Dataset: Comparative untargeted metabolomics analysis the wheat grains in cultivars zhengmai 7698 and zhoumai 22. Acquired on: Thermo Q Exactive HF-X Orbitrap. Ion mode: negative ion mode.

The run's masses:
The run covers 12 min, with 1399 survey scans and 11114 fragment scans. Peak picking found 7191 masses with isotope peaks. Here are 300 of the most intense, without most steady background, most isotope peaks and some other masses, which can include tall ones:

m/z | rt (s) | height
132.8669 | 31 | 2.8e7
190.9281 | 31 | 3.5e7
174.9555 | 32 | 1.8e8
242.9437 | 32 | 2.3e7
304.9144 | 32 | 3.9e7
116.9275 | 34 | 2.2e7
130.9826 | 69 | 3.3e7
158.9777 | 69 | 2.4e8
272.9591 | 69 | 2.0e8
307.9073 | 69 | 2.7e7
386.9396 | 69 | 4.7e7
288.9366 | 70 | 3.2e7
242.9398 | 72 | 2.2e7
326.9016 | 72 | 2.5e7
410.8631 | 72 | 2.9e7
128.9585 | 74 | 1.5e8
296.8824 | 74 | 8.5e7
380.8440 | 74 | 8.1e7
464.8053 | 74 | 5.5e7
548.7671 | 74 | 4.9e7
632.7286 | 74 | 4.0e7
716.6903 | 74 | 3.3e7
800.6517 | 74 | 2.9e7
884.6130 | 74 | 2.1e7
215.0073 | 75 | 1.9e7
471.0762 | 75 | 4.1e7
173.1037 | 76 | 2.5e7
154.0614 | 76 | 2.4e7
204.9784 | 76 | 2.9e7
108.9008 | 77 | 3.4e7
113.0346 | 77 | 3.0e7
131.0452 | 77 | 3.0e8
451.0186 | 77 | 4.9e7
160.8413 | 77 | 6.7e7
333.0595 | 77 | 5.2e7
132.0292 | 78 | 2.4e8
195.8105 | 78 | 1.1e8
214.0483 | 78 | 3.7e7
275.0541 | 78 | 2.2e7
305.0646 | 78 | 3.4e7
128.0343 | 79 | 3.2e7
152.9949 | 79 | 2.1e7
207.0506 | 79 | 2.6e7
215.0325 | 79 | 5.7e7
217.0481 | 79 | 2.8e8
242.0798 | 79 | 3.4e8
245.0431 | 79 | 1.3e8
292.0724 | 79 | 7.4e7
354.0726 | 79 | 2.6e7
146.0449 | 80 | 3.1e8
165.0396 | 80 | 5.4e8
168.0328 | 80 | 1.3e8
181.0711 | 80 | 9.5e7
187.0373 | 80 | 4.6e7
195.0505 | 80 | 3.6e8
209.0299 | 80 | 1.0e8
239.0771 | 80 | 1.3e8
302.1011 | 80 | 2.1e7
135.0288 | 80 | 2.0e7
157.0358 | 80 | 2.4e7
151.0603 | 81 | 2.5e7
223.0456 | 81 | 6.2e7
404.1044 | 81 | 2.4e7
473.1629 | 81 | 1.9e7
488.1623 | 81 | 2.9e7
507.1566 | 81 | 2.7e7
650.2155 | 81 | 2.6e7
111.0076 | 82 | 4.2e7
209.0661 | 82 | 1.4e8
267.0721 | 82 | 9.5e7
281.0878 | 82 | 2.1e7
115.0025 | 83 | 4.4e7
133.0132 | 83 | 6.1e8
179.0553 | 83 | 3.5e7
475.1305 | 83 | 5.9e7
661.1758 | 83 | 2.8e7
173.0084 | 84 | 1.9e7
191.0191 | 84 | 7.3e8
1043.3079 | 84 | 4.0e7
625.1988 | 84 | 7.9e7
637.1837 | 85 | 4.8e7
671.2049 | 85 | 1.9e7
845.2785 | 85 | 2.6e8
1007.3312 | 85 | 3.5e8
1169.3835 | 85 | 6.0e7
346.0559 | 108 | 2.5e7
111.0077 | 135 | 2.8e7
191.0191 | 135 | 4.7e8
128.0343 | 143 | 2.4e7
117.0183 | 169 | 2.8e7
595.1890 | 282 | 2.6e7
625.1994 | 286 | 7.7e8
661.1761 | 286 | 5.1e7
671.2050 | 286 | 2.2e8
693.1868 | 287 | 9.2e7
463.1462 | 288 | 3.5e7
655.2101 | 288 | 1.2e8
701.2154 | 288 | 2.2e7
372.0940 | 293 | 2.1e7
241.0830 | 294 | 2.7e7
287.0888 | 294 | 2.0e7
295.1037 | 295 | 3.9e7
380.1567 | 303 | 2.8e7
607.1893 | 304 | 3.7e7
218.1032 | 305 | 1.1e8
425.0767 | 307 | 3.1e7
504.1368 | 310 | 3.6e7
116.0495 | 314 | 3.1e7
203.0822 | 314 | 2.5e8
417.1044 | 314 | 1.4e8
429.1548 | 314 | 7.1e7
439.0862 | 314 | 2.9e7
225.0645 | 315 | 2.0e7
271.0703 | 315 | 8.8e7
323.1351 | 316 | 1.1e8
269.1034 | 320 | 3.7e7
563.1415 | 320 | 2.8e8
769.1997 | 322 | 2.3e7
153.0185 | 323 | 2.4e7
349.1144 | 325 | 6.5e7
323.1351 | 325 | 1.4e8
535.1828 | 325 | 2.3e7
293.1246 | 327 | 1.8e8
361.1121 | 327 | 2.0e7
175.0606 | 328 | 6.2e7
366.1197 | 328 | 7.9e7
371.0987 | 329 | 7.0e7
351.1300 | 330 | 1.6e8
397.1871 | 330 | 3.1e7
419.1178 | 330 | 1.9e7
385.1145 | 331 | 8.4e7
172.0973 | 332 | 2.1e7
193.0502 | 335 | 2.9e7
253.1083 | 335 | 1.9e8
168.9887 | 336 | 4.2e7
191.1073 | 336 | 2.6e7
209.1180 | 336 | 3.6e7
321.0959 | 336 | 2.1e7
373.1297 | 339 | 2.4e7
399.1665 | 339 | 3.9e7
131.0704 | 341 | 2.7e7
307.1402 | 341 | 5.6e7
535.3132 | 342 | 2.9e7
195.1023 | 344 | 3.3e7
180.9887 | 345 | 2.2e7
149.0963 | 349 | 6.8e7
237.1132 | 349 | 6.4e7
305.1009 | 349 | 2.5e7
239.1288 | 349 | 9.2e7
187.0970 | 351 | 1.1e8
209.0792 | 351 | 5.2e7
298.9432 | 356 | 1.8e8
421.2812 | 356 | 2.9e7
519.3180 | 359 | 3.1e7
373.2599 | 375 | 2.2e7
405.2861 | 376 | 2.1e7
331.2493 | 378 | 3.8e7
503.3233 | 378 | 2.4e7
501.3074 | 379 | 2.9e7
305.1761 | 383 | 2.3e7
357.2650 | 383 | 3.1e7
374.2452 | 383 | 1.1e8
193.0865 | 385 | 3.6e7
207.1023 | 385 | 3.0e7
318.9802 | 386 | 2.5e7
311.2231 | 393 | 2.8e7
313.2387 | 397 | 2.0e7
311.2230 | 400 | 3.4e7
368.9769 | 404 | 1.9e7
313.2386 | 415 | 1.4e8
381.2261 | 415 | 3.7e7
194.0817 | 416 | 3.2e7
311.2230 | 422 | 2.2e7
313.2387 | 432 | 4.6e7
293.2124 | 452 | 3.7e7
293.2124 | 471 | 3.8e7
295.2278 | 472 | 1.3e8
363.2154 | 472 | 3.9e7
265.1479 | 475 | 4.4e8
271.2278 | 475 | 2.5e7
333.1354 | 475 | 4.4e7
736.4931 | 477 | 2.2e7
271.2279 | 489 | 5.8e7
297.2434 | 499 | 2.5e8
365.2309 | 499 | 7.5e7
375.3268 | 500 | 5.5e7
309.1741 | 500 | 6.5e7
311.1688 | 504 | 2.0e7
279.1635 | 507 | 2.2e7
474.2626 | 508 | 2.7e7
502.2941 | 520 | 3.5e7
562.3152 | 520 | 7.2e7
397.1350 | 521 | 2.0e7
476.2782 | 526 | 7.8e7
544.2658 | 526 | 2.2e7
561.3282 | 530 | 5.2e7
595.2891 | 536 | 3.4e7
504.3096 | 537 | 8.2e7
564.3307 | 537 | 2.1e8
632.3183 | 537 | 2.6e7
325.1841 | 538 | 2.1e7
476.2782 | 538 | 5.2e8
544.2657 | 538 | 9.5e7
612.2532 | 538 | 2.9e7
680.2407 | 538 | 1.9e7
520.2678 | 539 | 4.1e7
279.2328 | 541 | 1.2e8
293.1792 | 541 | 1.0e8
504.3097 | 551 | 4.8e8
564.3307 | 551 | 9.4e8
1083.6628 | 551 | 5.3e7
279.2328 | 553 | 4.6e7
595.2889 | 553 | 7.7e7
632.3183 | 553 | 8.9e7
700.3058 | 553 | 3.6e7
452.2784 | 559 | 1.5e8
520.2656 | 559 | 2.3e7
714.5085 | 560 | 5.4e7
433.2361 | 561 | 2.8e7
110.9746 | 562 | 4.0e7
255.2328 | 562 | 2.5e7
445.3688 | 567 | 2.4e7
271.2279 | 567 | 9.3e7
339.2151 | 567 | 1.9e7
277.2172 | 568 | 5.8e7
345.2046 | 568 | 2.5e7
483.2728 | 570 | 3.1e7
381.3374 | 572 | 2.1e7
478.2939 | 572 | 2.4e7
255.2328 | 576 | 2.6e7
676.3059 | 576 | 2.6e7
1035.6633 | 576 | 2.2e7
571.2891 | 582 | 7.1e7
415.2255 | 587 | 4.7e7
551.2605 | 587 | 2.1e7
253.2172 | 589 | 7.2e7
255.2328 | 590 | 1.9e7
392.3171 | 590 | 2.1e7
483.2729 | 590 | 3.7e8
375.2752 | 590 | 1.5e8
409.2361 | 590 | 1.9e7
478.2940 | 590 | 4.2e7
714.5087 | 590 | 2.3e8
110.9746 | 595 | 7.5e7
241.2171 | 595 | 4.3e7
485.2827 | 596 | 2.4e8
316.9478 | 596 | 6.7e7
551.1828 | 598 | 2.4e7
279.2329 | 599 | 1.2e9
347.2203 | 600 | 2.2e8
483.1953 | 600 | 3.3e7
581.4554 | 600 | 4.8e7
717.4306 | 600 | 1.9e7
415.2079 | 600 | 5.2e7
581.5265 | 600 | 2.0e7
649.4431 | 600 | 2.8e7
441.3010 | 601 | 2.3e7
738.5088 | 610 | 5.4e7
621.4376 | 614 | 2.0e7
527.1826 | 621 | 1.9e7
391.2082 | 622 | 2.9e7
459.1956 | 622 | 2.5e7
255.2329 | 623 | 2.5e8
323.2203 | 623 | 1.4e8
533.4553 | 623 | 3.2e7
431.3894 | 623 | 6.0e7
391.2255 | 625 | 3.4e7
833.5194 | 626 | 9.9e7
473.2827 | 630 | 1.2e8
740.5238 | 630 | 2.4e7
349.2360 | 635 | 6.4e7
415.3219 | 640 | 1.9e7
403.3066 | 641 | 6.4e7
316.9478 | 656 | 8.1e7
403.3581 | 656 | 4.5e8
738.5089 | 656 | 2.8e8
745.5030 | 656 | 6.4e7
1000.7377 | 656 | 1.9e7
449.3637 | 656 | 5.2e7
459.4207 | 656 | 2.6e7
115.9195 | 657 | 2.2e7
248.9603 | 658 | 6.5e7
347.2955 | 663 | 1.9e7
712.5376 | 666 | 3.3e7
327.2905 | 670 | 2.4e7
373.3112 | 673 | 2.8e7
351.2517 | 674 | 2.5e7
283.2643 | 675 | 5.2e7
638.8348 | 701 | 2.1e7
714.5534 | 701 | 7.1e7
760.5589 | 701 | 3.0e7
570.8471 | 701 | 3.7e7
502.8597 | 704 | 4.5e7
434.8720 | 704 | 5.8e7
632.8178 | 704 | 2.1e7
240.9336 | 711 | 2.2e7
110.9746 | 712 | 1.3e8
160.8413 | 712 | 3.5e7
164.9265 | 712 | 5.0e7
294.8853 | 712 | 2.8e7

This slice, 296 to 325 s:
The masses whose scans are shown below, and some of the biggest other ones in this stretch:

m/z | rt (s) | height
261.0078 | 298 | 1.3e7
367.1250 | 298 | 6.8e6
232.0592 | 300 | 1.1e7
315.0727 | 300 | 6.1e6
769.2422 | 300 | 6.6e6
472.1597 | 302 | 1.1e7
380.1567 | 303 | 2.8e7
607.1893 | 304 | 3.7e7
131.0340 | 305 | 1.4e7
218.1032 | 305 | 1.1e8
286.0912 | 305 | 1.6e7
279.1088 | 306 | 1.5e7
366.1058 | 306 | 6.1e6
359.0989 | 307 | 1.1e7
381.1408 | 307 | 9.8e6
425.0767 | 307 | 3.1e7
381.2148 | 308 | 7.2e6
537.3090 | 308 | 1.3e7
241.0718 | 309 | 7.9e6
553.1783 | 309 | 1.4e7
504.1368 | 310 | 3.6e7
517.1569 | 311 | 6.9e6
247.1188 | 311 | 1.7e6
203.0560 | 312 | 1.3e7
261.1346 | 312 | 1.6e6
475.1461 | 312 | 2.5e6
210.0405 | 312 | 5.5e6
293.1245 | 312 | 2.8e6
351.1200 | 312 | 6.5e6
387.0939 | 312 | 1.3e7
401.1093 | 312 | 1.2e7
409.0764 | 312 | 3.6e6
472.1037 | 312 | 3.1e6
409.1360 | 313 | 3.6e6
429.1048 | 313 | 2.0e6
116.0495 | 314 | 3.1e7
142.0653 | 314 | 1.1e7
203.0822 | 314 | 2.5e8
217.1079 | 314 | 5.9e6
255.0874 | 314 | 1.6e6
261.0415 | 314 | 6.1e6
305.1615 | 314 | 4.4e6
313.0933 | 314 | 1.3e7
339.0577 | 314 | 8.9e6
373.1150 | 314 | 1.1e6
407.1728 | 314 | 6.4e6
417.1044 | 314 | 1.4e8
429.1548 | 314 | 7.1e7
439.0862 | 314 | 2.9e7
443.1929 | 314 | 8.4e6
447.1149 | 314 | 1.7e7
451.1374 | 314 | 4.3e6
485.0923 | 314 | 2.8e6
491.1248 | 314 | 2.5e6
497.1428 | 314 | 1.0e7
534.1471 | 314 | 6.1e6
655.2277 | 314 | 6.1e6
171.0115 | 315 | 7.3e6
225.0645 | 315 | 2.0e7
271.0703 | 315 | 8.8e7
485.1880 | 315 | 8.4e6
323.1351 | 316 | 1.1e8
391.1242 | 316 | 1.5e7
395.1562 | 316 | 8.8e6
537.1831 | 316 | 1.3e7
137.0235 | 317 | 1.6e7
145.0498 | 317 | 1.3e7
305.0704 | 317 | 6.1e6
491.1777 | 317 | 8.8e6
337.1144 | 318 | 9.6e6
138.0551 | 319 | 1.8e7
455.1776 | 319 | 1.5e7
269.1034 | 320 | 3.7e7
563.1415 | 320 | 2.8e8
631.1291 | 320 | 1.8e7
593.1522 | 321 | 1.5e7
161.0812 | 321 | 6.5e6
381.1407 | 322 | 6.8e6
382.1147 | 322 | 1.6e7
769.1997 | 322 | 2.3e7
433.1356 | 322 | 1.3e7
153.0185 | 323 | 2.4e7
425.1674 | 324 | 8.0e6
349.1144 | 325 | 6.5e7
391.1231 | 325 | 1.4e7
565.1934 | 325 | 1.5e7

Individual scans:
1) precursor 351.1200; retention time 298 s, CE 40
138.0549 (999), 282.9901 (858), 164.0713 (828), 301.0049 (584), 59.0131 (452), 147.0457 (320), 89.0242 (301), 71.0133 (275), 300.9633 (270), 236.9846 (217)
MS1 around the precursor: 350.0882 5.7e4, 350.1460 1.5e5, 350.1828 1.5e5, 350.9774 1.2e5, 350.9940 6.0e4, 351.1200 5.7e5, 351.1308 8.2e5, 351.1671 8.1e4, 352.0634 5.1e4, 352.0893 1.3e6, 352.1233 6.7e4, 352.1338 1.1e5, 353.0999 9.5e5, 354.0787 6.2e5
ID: No formula scored well. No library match. The spectrum may be mixed.

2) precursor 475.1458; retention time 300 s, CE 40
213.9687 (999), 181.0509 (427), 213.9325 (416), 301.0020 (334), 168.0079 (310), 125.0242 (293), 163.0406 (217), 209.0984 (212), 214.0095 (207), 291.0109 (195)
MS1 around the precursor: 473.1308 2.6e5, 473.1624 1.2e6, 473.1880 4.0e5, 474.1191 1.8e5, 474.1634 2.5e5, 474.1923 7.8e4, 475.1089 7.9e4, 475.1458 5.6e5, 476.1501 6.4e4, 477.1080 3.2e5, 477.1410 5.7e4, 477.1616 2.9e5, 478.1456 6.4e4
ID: No formula scored well. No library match.

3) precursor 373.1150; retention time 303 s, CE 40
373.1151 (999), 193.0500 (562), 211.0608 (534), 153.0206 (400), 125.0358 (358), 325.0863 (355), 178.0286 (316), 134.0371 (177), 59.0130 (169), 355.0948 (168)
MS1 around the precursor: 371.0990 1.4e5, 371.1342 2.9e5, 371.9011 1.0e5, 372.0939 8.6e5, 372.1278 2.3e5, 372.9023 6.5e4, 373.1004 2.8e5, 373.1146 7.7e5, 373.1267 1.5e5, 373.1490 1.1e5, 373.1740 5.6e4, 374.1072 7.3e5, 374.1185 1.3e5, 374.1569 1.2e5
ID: Mass differences fit C6H10O5 to 211.0608, C6H12O6 to 193.0500. No formula scored well. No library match.

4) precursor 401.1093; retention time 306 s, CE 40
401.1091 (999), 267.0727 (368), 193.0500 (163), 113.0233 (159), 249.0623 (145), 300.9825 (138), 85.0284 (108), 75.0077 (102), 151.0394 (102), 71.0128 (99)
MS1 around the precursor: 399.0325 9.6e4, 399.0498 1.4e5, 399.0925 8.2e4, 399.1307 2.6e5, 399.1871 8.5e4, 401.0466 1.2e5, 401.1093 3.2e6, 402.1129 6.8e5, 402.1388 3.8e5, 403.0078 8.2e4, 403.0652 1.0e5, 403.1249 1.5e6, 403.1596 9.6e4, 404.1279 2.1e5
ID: No formula scored well. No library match.

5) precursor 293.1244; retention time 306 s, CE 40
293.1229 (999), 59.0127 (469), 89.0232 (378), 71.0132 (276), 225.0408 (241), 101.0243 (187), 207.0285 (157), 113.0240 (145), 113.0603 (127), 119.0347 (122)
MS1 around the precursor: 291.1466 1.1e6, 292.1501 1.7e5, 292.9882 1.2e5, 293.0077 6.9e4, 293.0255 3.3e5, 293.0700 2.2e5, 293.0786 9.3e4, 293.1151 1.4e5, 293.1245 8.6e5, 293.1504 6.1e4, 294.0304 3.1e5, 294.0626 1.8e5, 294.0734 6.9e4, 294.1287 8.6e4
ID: The ion is C12H21O8-. Estimated probability 1.00.
Assigned peaks:
293.1229 C12H21O8- precursor
119.0347 C4H7O4-
113.0603 C6H9O2-
113.0240 C5H5O3-
101.0243 C4H5O3-
89.0232 C3H5O3-
71.0132 C3H3O2-
59.0127 C2H3O2-

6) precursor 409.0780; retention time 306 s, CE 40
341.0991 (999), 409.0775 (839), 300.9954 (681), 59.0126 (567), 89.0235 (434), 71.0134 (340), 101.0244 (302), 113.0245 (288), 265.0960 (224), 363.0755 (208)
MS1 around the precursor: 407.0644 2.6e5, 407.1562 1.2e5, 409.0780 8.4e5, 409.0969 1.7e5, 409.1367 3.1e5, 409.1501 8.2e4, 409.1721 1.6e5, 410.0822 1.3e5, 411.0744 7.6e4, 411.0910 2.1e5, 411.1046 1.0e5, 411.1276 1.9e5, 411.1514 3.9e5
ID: No formula scored well. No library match.

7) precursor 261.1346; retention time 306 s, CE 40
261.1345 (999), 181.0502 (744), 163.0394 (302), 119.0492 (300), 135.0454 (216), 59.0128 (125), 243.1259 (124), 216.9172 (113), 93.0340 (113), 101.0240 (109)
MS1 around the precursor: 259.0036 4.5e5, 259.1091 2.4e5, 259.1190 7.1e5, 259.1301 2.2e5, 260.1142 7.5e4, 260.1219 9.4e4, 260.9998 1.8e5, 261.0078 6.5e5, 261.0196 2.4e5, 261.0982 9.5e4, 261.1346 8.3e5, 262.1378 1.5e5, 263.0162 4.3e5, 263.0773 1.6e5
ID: No formula scored well. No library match. The spectrum may be mixed.

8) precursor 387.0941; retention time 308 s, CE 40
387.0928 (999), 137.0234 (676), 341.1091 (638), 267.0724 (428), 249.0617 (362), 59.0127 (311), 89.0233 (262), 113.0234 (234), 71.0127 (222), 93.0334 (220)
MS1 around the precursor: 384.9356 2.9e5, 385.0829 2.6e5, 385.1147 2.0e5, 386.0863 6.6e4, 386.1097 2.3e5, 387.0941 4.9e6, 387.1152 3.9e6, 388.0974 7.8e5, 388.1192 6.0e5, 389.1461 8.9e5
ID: No formula scored well. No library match.

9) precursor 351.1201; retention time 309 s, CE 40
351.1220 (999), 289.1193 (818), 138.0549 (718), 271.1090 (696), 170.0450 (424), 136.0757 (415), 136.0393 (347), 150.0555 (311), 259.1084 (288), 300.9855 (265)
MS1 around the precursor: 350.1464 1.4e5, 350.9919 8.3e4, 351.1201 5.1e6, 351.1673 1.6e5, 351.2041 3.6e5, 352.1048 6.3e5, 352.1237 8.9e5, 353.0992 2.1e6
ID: No formula scored well. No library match.

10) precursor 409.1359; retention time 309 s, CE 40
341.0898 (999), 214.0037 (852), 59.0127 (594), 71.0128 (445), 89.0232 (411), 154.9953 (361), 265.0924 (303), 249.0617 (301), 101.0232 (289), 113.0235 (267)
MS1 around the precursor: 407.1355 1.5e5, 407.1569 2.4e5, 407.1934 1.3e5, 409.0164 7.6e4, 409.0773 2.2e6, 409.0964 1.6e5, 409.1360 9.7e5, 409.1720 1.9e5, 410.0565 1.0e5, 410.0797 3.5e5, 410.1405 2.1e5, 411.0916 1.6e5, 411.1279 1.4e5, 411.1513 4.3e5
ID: Best ion formula, uncertain: C16H25O12-. Another ion of the same compound would help confirm this. The spectrum may be mixed.

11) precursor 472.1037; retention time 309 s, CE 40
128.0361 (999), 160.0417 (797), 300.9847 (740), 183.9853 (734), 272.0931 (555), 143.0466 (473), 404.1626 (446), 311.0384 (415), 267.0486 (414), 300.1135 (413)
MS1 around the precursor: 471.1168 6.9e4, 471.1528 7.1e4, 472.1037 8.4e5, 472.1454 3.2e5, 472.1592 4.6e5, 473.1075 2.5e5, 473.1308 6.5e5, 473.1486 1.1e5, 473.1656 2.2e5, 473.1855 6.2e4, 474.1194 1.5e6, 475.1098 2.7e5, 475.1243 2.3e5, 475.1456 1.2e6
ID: No formula scored well. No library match.

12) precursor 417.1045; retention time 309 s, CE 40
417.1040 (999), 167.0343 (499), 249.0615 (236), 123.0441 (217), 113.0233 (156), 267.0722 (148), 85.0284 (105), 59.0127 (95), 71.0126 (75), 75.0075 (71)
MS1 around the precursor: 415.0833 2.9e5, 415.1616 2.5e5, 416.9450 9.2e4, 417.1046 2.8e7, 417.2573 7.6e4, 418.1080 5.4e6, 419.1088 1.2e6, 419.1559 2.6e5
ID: Tentative formulas, best first: C18H17N4O8- 0.20. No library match.

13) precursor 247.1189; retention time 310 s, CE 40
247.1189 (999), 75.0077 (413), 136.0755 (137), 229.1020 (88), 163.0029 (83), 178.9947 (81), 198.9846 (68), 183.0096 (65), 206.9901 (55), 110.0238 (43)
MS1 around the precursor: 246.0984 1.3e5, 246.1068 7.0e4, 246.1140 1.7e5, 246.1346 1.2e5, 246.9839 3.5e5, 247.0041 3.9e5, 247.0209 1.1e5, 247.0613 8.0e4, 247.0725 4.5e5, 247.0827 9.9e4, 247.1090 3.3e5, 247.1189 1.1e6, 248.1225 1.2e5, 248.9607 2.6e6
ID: No formula scored well. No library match. The spectrum may be mixed.

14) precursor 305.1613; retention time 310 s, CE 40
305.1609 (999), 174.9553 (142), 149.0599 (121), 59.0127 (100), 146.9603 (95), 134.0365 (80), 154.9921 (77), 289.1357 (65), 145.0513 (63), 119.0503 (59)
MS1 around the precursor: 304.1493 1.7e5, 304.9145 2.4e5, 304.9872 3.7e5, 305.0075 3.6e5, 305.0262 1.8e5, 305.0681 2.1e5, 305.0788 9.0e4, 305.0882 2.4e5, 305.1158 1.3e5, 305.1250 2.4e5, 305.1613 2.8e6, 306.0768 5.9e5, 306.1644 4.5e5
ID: No formula scored well. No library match.

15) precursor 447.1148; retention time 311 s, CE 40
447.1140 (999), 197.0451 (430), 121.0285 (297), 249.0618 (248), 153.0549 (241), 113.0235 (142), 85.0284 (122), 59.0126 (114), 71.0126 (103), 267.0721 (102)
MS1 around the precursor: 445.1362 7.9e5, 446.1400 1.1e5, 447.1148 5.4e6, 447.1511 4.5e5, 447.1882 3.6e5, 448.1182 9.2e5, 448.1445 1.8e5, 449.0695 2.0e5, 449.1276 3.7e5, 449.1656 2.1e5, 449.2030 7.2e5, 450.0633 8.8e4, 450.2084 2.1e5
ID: Tentative formulas, best first: C19H19N4O9- 0.13. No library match.

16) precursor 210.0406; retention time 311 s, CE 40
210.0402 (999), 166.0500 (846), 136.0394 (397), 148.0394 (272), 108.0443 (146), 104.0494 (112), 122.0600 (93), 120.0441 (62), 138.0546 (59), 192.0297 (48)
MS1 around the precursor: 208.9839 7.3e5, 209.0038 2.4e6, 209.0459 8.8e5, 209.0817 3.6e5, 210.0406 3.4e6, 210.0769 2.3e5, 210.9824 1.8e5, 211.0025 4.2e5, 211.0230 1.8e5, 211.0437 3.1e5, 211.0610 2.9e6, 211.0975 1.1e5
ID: C9H8NO5-; most likely C9H9NO5 as [M-H]-. No structure assigned. Estimated probability 0.90.
Ranked candidates for C9H9NO5 [M-H]-:
Betalamic acid, O=CC=C1C=C(C(=O)O)NC(C(=O)O)C1 7%
O=C(O)C(=O)C=CC1=CNC(C(=O)O)C1 6%
O=CC(C(=O)O)=C1C=CNC(C(=O)O)C1 5%
not listed 82%
Assigned peaks:
210.0402 C9H8NO5- precursor
192.0297 C9H6NO4- (loss of H2O)
166.0500 C8H8NO3- (loss of CO2)
148.0394 C8H6NO2- (loss of CH2O3)
138.0546 C7H8NO2- (loss of C2O3)
136.0394 C7H6NO2- (loss of C2H2O3)
122.0600 C7H8NO- (loss of C2O4)
120.0441 C7H6NO- (loss of C2H2O4)
108.0443 C6H6NO-
104.0494 C7H6N-

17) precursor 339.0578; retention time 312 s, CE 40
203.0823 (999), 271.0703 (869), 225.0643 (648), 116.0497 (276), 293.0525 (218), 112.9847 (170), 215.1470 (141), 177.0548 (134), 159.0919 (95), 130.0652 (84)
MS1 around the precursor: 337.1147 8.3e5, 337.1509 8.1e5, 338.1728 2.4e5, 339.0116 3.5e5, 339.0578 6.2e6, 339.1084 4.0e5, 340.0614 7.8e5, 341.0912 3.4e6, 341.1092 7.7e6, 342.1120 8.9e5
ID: Tentative formulas, best first: C14H16N2O4PS- 0.40. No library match.

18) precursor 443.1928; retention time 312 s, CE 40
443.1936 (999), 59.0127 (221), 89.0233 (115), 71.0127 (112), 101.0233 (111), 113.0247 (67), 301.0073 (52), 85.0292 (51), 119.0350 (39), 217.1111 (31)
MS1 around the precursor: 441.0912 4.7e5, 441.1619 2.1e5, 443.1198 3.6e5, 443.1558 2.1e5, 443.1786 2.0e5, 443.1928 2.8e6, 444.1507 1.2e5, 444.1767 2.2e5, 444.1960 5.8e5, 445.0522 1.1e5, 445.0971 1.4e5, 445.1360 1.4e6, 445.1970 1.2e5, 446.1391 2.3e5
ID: [M-H]- of C21H32O10; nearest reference CC(C=CC1(O)C2(C)COC1(C)CC(OC1OC(CO)C(O)C(O)C1O)C2)=CC(=O)O, or a close isomer. Compound class: Lipids and lipid-like molecules / Prenol lipids.
Assigned peaks:
443.1936 C21H31O10- precursor
119.0350 C4H7O4-
101.0233 C4H5O3-
89.0233 C3H5O3-
85.0292 C4H5O2-
71.0127 C3H3O2-
59.0127 C2H3O2-

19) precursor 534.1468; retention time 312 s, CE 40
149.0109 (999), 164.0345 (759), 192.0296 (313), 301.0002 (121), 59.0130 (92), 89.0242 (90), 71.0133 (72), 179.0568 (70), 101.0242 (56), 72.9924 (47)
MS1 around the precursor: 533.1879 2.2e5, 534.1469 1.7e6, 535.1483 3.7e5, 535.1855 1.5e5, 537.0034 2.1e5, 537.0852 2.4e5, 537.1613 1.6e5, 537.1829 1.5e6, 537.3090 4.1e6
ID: The ion is C21H28NO15-. Estimated probability 1.00. Class: Benzoxazines.
Assigned peaks:
192.0296 C9H6NO4-
164.0345 C8H6NO3-
101.0242 C4H5O3-
89.0242 C3H5O3-
72.9924 C2HO3-
71.0133 C3H3O2-
59.0130 C2H3O2-

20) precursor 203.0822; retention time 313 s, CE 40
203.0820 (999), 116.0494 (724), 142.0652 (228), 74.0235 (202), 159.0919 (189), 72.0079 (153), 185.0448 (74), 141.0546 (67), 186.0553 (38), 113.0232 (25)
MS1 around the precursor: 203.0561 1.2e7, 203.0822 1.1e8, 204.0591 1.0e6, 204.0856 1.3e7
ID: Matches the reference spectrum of Tryptophan. Formula C11H12N2O2, ion [M-H]-, structure NC(Cc1c[nH]c2ccccc12)C(=O)O. Class: Organoheterocyclic compounds > Indoles and derivatives.
Assigned peaks:
203.0820 C11H11N2O2- precursor
186.0553 C11H8NO2- (loss of NH3)
159.0919 C10H11N2- (loss of CO2)
142.0652 C10H8N- (loss of CH3NO2)
116.0494 C8H6N- from *c1c[nH]c2ccccc12
74.0235 C2H4NO2- glycinate
72.0079 C2H2NO2-

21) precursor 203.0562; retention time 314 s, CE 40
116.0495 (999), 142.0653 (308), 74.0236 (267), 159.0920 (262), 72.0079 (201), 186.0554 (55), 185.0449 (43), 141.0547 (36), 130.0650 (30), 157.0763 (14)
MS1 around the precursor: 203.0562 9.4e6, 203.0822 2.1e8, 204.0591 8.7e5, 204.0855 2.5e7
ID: The ion is C8H11O6-. A better scan would help confirm this. Some main peaks are unassigned, so the spectrum may be mixed. The spectrum may be mixed.

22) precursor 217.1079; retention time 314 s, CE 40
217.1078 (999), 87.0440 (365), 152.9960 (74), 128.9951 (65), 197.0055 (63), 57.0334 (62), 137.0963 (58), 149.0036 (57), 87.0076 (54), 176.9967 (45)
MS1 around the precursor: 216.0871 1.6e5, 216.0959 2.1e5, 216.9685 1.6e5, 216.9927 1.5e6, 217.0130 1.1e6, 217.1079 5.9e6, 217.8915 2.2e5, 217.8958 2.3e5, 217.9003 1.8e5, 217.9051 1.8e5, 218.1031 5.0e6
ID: C10H17O5-; most likely C10H18O5 as [M-H]-. No structure assigned. Estimated probability 0.95.
Assigned peaks:
217.1078 C10H17O5- precursor
137.0963 C9H13O- (loss of CH4O4)
87.0440 C4H7O2-
87.0076 C3H3O3-
57.0334 C3H5O-

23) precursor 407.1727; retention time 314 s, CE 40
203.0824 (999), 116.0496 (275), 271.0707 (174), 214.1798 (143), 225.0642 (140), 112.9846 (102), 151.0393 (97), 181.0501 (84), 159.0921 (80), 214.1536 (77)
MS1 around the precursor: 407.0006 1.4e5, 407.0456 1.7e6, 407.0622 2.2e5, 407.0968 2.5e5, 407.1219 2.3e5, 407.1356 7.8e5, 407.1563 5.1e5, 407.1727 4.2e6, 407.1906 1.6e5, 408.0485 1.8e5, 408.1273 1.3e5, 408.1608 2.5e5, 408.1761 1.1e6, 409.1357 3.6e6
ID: Appears at about the same time as scan 20, and together they fit one molecule, C11H12N2O2, as [M-H]- there and [2M-H]- here. That would make the ion C22H23N4O4-.

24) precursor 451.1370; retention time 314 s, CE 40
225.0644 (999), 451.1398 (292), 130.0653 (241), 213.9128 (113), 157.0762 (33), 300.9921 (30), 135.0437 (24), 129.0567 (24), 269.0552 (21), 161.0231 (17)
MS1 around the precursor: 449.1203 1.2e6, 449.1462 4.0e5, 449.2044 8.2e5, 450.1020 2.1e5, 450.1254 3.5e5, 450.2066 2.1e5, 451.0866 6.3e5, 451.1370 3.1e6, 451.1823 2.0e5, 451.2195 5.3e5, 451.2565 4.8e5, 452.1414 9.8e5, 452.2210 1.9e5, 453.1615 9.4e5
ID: Best ion formula, uncertain: C19H28ClO10-. Another ion of the same compound would help confirm this. Some main peaks are unassigned, so the spectrum may be mixed.

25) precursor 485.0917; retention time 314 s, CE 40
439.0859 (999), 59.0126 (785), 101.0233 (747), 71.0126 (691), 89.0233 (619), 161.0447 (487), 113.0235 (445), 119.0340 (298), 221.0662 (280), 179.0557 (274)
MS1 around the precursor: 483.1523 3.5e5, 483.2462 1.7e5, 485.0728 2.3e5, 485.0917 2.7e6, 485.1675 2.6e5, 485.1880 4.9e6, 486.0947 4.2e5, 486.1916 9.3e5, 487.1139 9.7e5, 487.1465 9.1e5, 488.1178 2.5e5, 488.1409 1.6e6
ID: Best ion formula, uncertain: C18H22NaO14-. Another ion of the same compound would help confirm this. Estimated probability 0.90. The spectrum may be mixed.
Assigned peaks:
179.0557 C6H11O6-
161.0447 C6H9O5-
119.0340 C4H7O4-
113.0235 C5H5O3-
101.0233 C4H5O3-
89.0233 C3H5O3-
71.0126 C3H3O2-
59.0126 C2H3O2-

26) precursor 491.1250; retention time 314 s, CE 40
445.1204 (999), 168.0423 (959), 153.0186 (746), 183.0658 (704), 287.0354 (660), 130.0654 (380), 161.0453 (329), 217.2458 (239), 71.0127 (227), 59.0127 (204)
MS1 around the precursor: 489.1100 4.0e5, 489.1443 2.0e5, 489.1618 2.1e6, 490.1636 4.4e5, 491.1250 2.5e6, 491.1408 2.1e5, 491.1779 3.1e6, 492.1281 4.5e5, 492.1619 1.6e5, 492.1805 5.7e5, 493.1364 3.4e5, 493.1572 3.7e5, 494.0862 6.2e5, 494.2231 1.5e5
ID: No formula scored well. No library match. The spectrum may be mixed.

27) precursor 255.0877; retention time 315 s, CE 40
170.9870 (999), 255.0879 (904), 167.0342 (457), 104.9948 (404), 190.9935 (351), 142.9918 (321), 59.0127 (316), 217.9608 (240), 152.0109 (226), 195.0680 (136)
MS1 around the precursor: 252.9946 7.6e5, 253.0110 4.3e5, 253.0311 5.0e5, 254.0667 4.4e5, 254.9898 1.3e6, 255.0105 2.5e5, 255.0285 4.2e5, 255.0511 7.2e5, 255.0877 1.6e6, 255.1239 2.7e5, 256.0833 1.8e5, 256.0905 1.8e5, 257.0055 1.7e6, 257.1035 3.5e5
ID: No formula scored well. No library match. The spectrum may be mixed.

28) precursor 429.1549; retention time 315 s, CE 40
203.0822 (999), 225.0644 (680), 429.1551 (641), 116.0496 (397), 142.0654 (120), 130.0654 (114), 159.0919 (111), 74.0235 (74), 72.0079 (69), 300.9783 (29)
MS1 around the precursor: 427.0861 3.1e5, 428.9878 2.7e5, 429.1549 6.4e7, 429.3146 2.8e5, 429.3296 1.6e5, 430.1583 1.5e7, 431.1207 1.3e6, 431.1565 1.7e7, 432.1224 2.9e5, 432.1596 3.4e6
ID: Appears at about the same time as scan 20, and together they fit one molecule, C11H12N2O2, as [M-H]- there and [2M+Na-2H]- here. Putatively Tryptophan (C11H12N2O2, [2M+Na-2H]-): NC(Cc1c[nH]c2ccccc12)C(=O)O. Compound class: Organoheterocyclic compounds / Indoles and derivatives.
Assigned peaks:
429.1551 C22H22N4NaO4- precursor
225.0644 C13H9N2O2-
159.0919 C10H11N2- from *C(N)Cc1c[nH]c2ccccc12
142.0654 C10H8N-
130.0654 C9H8N- from *Cc1c[nH]c2ccccc12
116.0496 C8H6N- from *c1c[nH]c2ccccc12
72.0079 C2H2NO2-

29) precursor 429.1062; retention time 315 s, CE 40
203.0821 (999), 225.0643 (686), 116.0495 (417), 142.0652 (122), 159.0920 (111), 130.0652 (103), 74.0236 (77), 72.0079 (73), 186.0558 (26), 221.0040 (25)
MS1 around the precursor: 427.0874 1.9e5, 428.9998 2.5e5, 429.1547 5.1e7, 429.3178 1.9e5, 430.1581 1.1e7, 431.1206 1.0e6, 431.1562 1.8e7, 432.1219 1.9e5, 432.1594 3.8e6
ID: The ion is C18H21O12-. A better scan would help confirm this. Some main peaks are unassigned, so the spectrum may be mixed. The spectrum may be mixed.

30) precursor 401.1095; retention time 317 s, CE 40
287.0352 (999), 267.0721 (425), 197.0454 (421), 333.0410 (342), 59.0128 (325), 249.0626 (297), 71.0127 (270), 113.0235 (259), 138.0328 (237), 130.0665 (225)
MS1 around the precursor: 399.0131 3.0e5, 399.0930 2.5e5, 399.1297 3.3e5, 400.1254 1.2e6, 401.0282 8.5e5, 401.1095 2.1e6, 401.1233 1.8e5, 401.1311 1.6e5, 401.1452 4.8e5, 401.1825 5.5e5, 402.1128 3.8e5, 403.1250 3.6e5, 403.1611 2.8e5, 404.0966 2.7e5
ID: No formula scored well. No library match. The spectrum may be mixed.

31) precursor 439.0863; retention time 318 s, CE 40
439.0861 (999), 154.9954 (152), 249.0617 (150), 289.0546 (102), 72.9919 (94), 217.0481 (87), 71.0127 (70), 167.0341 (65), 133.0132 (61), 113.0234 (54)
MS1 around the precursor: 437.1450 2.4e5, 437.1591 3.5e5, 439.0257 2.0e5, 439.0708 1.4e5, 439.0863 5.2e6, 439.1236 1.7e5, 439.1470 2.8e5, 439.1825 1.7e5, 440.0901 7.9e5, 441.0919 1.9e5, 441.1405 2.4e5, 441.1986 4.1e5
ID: No formula scored well. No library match.

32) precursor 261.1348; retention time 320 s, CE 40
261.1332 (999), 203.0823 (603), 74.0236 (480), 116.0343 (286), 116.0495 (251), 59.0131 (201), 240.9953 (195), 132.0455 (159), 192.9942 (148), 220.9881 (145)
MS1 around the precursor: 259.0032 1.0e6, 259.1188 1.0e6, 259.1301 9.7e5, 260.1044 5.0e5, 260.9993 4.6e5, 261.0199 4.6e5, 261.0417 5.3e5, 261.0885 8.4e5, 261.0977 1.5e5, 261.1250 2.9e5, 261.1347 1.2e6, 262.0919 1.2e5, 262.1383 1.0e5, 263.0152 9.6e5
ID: Best ion formula, uncertain: C12H21O6-. Another ion of the same compound would help confirm this. Some main peaks are unassigned, so the spectrum may be mixed. The spectrum may be mixed.

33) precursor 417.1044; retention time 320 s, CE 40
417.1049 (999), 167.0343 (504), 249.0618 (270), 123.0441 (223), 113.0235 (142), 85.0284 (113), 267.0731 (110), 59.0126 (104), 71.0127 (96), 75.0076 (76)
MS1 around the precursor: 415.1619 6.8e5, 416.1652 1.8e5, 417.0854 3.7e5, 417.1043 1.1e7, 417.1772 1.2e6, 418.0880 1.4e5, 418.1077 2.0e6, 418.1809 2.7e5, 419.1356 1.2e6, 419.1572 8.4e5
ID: No formula scored well. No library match.

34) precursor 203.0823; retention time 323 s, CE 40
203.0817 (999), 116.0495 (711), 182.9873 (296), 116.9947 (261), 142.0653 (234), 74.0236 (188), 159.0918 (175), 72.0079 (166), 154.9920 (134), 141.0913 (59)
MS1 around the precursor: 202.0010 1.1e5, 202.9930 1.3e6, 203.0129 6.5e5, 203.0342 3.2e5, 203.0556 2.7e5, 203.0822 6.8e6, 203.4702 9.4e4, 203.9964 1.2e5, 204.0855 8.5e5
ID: [M-H]- of C11H12N2O2; best candidate, uncertain: Tryptophan, NC(Cc1c[nH]c2ccccc12)C(=O)O. Estimated probability 0.57.
Ranked candidates for C11H12N2O2 [M-H]-:
Tryptophan, NC(Cc1c[nH]c2ccccc12)C(=O)O 57%
not listed 43%
Assigned peaks:
203.0817 C11H11N2O2- precursor
159.0918 C10H11N2- (loss of CO2)
142.0653 C10H8N- (loss of CH3NO2)
116.0495 C8H6N- (loss of C3H5NO2)
74.0236 C2H4NO2-
72.0079 C2H2NO2-

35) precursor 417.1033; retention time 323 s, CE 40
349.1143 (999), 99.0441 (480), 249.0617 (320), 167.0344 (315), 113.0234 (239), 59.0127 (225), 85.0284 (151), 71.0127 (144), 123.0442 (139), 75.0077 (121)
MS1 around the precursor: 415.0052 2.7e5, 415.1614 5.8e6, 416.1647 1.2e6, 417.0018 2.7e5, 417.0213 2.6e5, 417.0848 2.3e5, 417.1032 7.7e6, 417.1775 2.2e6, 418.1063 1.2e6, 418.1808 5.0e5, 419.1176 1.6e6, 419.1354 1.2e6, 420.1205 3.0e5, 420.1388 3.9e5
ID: No formula scored well. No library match.

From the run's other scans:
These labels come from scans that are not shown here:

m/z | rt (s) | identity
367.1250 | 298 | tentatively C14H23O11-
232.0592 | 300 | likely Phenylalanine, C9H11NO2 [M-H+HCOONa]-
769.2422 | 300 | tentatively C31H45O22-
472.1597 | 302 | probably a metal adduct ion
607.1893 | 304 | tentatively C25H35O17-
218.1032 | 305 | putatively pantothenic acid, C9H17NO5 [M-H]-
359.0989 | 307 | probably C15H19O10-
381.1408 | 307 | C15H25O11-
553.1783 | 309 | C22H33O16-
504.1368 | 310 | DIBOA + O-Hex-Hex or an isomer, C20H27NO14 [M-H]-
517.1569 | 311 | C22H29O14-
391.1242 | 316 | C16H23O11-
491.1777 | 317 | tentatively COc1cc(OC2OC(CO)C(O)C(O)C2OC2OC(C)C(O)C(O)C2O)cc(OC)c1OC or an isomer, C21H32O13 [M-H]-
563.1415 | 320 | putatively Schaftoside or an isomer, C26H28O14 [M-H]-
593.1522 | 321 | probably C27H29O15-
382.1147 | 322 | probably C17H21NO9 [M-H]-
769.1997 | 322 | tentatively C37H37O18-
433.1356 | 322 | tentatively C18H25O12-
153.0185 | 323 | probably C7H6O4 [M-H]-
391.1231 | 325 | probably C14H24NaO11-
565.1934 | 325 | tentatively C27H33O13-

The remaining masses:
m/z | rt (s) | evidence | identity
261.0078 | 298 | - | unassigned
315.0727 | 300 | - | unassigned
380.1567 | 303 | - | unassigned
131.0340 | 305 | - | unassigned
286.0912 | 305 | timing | probably [M-H+HCOONa]- of the molecule that gives 218.1032 (putatively pantothenic acid)
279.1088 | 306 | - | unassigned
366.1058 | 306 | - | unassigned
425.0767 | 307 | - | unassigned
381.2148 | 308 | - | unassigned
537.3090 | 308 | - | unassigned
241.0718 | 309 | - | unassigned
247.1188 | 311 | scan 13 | unassigned
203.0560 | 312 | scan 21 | probably C8H11O6- (the spectrum may be mixed)
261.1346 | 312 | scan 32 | tentatively C12H21O6- (the spectrum may be mixed)
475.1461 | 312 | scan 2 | unassigned
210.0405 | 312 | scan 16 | probably C9H9NO5 [M-H]-
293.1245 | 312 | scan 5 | C12H21O8-
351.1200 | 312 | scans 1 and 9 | unassigned
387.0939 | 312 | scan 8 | unassigned
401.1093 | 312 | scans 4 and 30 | unassigned
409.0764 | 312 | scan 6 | unassigned
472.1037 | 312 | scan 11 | unassigned
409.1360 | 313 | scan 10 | tentatively C16H25O12- (the spectrum may be mixed)
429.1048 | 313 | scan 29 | probably C18H21O12- (the spectrum may be mixed)
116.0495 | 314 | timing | probably an in-source fragment of the molecule that gives 203.0822 (putatively Tryptophan)
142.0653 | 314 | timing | probably an in-source fragment of the molecule that gives 203.0822 (putatively Tryptophan)
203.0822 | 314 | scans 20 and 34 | putatively Tryptophan, C11H12N2O2 [M-H]-
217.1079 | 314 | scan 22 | probably C10H18O5 [M-H]-
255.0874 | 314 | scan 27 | unassigned
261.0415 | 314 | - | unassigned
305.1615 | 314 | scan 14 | unassigned
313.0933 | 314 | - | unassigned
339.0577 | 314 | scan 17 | unassigned
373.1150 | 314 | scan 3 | unassigned
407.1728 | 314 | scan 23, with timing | probably [2M-H]- of the molecule that gives 203.0822 (putatively Tryptophan)
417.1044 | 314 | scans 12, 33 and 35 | unassigned
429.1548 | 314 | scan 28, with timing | probably [2M+Na-2H]- of the molecule that gives 203.0822 (putatively Tryptophan)
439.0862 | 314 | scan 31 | unassigned
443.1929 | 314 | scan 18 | tentatively CC(C=CC1(O)C2(C)COC1(C)CC(OC1OC(CO)C(O)C(O)C1O)C2)=CC(=O)O or an isomer, C21H32O10 [M-H]-
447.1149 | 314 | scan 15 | unassigned
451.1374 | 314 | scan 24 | tentatively C19H28ClO10- (the spectrum may be mixed)
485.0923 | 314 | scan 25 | tentatively C18H22NaO14- (the spectrum may be mixed)
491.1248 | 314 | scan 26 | unassigned
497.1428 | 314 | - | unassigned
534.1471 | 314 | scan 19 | C21H28NO15-
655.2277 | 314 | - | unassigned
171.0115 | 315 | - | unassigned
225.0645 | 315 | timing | probably [M+Na-2H]- of the molecule that gives 203.0822 (putatively Tryptophan)
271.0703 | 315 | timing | probably [M-H+HCOONa]- of the molecule that gives 203.0822 (putatively Tryptophan)
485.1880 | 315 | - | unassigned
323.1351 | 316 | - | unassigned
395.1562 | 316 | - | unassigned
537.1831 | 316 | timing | probably [M+HCOO]- of the molecule that gives 491.1777 (C21H32O13)
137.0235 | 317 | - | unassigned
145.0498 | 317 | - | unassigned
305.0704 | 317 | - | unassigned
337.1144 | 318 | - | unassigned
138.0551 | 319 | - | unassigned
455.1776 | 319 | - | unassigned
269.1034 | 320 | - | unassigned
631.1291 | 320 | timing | probably [M-H+HCOONa]- of the molecule that gives 563.1415 (putatively Schaftoside or an isomer)
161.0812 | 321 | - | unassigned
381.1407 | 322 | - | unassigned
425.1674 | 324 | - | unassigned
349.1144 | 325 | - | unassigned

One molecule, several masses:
- At 305 s, 2 masses probably come from one molecule, putatively pantothenic acid (C9H17NO5): 218.1032 [M-H]- and 286.0912 [M-H+HCOONa]-.
- At 314 s, 7 masses probably come from one molecule, putatively Tryptophan (C11H12N2O2): 203.0822 [M-H]-, 225.0645 [M+Na-2H]-, 271.0703 [M-H+HCOONa]-, 407.1728 [2M-H]-, 429.1548 [2M+Na-2H]-, 116.0495 fragment and 142.0653 fragment.
- At 317 s, 2 masses probably come from one molecule, tentatively COc1cc(OC2OC(CO)C(O)C(O)C2OC2OC(C)C(O)C(O)C2O)cc(OC)c1OC or an isomer (C21H32O13): 491.1777 [M-H]- and 537.1831 [M+HCOO]-.
- At 320 s, 2 masses probably come from one molecule, putatively Schaftoside or an isomer (C26H28O14): 563.1415 [M-H]- and 631.1291 [M-H+HCOONa]-.